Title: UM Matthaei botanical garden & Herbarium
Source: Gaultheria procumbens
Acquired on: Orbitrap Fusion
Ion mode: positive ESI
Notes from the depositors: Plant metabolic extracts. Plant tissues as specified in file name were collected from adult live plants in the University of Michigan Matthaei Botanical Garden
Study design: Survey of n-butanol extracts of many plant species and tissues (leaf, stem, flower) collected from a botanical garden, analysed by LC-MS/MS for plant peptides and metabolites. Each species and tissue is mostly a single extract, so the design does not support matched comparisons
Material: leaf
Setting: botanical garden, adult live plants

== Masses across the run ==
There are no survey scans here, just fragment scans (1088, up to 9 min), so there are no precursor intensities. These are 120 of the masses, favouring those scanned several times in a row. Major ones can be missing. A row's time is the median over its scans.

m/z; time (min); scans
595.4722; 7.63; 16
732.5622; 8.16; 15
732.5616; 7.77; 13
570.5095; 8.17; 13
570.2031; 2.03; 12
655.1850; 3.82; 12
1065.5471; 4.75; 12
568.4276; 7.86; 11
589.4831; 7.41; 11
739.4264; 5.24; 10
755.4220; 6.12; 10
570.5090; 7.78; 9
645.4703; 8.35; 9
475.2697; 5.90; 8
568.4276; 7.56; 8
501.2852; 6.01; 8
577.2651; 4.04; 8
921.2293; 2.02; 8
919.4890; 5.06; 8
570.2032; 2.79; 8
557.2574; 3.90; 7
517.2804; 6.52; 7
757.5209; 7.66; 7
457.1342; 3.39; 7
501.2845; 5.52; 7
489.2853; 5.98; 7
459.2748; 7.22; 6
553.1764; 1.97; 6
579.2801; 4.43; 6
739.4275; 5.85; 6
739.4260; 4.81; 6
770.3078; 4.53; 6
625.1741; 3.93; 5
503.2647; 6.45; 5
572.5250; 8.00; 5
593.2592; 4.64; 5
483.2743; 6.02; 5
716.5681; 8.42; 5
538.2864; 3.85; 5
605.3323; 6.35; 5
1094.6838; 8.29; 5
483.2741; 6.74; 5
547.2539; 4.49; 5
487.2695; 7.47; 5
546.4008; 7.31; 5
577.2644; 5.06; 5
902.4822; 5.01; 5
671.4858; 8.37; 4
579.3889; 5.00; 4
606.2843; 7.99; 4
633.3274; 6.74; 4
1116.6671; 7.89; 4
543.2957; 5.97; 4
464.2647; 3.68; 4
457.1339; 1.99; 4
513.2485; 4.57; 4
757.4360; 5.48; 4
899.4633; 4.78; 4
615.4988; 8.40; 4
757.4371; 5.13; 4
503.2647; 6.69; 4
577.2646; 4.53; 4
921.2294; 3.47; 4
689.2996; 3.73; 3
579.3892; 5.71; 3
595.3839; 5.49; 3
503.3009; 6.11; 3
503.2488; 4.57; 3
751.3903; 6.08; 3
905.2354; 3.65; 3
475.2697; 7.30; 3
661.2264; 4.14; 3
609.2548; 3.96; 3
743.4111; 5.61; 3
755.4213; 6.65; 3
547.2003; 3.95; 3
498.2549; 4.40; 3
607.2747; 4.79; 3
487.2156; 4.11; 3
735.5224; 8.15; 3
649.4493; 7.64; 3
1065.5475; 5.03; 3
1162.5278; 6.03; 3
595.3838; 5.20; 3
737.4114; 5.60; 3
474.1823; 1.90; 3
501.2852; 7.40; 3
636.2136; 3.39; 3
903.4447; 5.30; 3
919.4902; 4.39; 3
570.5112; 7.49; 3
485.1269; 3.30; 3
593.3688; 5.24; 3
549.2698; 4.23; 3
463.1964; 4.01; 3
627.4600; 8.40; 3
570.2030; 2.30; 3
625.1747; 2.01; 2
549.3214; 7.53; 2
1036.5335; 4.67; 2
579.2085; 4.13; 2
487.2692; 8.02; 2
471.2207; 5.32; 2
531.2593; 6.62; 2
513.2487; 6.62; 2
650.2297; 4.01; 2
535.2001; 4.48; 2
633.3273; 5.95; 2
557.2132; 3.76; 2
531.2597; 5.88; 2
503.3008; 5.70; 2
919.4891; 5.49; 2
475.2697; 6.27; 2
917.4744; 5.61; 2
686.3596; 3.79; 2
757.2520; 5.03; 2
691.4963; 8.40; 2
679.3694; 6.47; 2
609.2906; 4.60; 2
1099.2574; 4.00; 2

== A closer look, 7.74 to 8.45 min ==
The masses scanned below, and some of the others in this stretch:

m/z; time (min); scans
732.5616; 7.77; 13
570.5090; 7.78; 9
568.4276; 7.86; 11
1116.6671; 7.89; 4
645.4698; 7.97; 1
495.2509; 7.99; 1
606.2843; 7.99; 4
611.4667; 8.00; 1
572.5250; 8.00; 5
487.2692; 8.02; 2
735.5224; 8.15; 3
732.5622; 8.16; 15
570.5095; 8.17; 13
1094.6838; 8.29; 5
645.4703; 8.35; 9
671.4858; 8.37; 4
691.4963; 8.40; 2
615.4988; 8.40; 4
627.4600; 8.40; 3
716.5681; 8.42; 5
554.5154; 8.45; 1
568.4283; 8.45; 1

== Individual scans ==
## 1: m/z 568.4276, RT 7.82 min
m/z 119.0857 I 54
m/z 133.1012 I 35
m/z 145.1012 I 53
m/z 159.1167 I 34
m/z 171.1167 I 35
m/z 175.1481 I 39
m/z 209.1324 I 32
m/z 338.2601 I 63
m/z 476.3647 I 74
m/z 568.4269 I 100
Formula candidates: C36H59NO2P+ 0.14. Fragments with one fitting formula: 171.1167 C13H15+, 159.1167 C12H15+, 145.1012 C11H13+, 133.1012 C10H13+, 119.0857 C9H11+.

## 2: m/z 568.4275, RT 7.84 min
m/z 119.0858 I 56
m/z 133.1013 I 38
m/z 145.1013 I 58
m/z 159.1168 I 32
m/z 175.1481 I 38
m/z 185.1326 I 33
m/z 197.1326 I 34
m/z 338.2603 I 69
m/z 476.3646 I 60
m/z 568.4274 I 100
Formula candidates: C36H59NO2P+ 0.14. Fragments with one fitting formula: 159.1168 C12H15+, 145.1013 C11H13+, 133.1013 C10H13+, 119.0858 C9H11+.

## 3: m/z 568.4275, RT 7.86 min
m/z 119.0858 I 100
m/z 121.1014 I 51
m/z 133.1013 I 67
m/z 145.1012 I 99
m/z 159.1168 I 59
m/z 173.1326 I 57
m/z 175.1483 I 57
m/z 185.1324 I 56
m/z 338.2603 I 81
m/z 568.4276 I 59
Formula candidates: C36H59NO2P+ 0.14. Fragments with one fitting formula: 173.1326 C13H17+, 159.1168 C12H15+, 145.1012 C11H13+, 133.1013 C10H13+, 121.1014 C9H13+, 119.0858 C9H11+.

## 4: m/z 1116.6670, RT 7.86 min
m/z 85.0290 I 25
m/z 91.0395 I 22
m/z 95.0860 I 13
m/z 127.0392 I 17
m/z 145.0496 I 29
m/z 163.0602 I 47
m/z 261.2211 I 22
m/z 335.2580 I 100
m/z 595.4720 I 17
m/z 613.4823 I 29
Fragments with one fitting formula: 127.0392 C6H7O3+, 95.0860 C7H11+, 91.0395 C3H7O3+, 85.0290 C4H5O2+.

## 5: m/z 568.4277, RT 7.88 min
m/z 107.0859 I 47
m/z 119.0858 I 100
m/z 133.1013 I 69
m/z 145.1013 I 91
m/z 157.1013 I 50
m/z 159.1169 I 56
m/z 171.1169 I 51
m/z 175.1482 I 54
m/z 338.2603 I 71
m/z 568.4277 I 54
Formula candidates: C36H59NO2P+ 0.14. Fragments with one fitting formula: 171.1169 C13H15+, 159.1169 C12H15+, 157.1013 C12H13+, 145.1013 C11H13+, 133.1013 C10H13+, 119.0858 C9H11+, 107.0859 C8H11+.

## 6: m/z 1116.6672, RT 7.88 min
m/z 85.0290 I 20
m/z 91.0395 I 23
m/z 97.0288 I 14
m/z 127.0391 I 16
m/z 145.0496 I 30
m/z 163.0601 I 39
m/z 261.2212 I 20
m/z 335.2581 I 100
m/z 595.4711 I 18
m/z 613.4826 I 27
Fragments with one fitting formula: 127.0391 C6H7O3+, 97.0288 C5H5O2+, 91.0395 C3H7O3+, 85.0290 C4H5O2+.

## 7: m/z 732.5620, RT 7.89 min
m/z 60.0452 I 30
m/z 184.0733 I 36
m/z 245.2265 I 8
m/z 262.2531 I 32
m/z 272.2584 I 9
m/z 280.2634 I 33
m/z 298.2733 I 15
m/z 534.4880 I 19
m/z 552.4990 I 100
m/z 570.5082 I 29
Neutral losses: C6H10O5 to 570.5082, C6H12O6 to 552.4990. Fragments with one fitting formula: 60.0452 C2H6NO+.

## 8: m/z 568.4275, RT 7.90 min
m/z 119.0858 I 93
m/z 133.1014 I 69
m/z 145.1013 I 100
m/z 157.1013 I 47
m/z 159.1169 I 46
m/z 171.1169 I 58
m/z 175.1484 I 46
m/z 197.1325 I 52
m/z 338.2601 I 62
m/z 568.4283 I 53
Formula candidates: C36H59NO2P+ 0.14. Fragments with one fitting formula: 171.1169 C13H15+, 159.1169 C12H15+, 157.1013 C12H13+, 145.1013 C11H13+, 133.1014 C10H13+, 119.0858 C9H11+.

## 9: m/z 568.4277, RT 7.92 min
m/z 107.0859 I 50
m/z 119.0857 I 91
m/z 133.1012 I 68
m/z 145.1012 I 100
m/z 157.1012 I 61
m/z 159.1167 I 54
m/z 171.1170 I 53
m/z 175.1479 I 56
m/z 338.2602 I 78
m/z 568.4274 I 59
Formula candidates: C36H59NO2P+ 0.14. Fragments with one fitting formula: 171.1170 C13H15+, 159.1167 C12H15+, 157.1012 C12H13+, 145.1012 C11H13+, 133.1012 C10H13+, 119.0857 C9H11+, 107.0859 C8H11+.

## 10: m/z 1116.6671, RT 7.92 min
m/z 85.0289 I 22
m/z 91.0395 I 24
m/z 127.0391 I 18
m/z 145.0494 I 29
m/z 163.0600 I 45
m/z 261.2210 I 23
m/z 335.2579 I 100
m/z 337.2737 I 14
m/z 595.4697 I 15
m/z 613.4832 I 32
Fragments with one fitting formula: 127.0391 C6H7O3+, 91.0395 C3H7O3+, 85.0289 C4H5O2+.

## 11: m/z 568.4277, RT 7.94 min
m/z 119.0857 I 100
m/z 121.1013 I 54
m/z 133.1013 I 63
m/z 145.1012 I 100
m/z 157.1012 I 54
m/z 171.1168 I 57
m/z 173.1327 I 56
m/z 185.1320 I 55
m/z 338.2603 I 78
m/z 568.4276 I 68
Formula candidates: C36H59NO2P+ 0.13. Fragments with one fitting formula: 173.1327 C13H17+, 171.1168 C13H15+, 157.1012 C12H13+, 145.1012 C11H13+, 133.1013 C10H13+, 121.1013 C9H13+, 119.0857 C9H11+.

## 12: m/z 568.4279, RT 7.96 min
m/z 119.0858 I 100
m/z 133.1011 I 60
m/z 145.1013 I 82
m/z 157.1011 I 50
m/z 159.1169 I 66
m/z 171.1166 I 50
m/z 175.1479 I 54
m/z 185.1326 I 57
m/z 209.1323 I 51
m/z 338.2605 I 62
Formula candidates: C36H59NO2P+ 0.14. Fragments with one fitting formula: 171.1166 C13H15+, 159.1169 C12H15+, 157.1011 C12H13+, 145.1013 C11H13+, 133.1011 C10H13+, 119.0858 C9H11+.

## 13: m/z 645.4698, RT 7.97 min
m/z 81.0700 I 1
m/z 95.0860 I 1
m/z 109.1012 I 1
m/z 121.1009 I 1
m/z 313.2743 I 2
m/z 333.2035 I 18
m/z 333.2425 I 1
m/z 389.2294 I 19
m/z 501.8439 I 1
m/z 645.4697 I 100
Tentative composition C37H66NaO7+.
Assigned peaks:
  81.0700: C6H9+
  95.0860: C7H11+
  109.1012: C8H13+
  121.1009: C9H13+
  313.2743: C19H37O3+
  333.2035: C18H30NaO4+
  333.2425: C21H33O3+
  389.2294: C21H34NaO5+
  645.4697: C37H66NaO7+ (precursor)

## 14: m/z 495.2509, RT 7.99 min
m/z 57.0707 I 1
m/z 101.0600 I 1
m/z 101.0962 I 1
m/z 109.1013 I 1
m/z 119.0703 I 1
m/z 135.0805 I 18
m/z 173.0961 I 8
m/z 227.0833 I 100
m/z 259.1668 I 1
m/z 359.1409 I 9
C27H40ClO6+; most likely C27H39ClO6 as [M+H]+. No structure assigned.
Possible structures for C27H39ClO6 [M+H]+ (probability):
  CCCCOCCOCC(O)COc1ccc(C(C)(C)c2ccc(OCC(O)CCl)cc2)cc1 (in silico), p=0.22
  not listed, p=0.78
Assigned peaks:
  135.0805: C9H11O+
  173.0961: C12H13O+
  227.0833: C12H16ClO2+

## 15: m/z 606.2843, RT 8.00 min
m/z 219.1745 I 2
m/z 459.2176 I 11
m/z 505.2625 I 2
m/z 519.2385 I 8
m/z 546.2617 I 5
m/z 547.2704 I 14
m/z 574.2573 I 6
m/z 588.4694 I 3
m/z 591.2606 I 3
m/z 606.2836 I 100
Neutral losses: CH4O to 574.2573, C2H4O2 to 546.2617.

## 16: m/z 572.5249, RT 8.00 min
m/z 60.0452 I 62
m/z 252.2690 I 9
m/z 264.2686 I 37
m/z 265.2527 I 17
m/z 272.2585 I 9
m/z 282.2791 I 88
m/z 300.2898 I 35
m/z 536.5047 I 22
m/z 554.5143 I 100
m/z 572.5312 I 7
A weak lead: Cer 34:0;O4, C34H69NO5, [M+H]+.
Assigned peaks:
  60.0452: C2H6NO+
  252.2690: C17H34N+
  264.2686: C18H34N+
  265.2527: C18H33O+
  272.2585: C16H34NO2+
  282.2791: C18H36NO+
  300.2898: C18H38NO2+
  536.5047: C34H66NO3+
  554.5143: C34H68NO4+
  572.5312: C34H70NO5+ (precursor)

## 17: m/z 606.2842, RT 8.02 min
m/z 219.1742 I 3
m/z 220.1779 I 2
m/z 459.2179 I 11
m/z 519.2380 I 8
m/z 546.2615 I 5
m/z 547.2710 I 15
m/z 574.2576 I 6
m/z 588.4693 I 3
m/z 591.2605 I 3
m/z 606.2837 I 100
Neutral losses: CH4O to 574.2576, C2H4O2 to 546.2615.

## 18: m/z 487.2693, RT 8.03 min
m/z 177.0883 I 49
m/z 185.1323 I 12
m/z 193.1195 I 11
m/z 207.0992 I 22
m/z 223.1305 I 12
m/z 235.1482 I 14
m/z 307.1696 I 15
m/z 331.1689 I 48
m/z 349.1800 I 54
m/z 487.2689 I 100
Not annotated.

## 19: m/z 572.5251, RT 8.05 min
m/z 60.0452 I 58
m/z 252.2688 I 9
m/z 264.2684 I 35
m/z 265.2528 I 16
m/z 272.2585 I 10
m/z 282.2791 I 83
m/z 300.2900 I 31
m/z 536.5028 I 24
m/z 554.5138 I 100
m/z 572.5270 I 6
A weak lead: Cer 34:0;O4, C34H69NO5, [M+H]+.
Assigned peaks:
  60.0452: C2H6NO+
  252.2688: C17H34N+
  264.2684: C18H34N+
  265.2528: C18H33O+
  272.2585: C16H34NO2+
  282.2791: C18H36NO+
  300.2900: C18H38NO2+
  536.5028: C34H66NO3+
  554.5138: C34H68NO4+
  572.5270: C34H70NO5+ (precursor)

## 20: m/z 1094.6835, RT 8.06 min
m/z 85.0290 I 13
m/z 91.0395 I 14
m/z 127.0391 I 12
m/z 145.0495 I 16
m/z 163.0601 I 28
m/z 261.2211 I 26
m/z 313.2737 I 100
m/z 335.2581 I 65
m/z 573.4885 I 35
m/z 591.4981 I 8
Fragments with one fitting formula: 127.0391 C6H7O3+, 91.0395 C3H7O3+, 85.0290 C4H5O2+.

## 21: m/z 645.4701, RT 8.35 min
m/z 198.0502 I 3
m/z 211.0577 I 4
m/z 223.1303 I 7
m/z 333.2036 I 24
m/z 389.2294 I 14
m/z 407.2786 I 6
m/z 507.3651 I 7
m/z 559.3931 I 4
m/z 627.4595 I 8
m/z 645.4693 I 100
C37H66NaO7+; most likely C37H66O7 as [M+Na]+. No structure assigned. Likely class: Glycerolipids.
Assigned peaks:
  211.0577: C8H12NaO5+
  223.1303: C11H20NaO3+
  333.2036: C18H30NaO4+
  389.2294: C21H34NaO5+
  507.3651: C28H52NaO6+
  627.4595: C37H64NaO6+
  645.4693: C37H66NaO7+ (precursor)

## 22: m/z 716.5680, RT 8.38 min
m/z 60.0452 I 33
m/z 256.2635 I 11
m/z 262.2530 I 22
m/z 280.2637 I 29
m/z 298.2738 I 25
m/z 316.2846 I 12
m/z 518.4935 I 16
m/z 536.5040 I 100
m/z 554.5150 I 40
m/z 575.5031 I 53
C40H78NO9+; most likely C40H77NO9 as [M+H]+. No structure assigned. Likely class: Fatty Acyls.
Assigned peaks:
  60.0452: C2H6NO+
  256.2635: C16H34NO+
  262.2530: C18H32N+
  280.2637: C18H34NO+
  298.2738: C18H36NO2+
  316.2846: C18H38NO3+
  518.4935: C34H64NO2+
  536.5040: C34H66NO3+
  554.5150: C34H68NO4+
  575.5031: C37H67O4+

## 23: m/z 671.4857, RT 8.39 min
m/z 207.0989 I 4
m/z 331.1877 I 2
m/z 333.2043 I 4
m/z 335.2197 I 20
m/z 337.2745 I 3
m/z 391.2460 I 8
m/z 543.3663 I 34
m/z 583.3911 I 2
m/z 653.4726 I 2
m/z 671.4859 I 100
C39H68NaO7+; most likely C39H68O7 as [M+Na]+. No structure assigned.
Assigned peaks:
  207.0989: C10H16NaO3+
  331.1877: C18H28NaO4+
  333.2043: C18H30NaO4+
  335.2197: C18H32NaO4+
  337.2745: C21H37O3+
  391.2460: C21H36NaO5+
  543.3663: C31H52NaO6+
  653.4726: C39H66NaO6+
  671.4859: C39H68NaO7+ (precursor)

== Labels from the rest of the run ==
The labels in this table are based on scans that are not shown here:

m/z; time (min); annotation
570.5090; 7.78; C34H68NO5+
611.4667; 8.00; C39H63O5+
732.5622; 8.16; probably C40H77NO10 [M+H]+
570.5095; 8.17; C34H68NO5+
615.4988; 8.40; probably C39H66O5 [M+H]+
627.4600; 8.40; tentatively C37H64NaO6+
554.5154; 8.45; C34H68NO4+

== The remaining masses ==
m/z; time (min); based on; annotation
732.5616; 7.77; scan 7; unknown
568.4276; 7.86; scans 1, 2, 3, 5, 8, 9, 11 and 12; unknown
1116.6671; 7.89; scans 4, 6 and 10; unknown
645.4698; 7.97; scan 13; tentatively C37H66NaO7+
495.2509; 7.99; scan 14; probably C27H39ClO6 [M+H]+
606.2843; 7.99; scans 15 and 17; unknown
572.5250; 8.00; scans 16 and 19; tentatively Cer 34:0;O4, C34H69NO5 [M+H]+
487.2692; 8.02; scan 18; unknown
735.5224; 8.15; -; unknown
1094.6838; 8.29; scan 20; unknown
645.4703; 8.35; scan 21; probably C37H66O7 [M+Na]+
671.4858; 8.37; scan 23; probably C39H68O7 [M+Na]+
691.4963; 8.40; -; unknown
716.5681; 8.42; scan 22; probably C40H77NO9 [M+H]+
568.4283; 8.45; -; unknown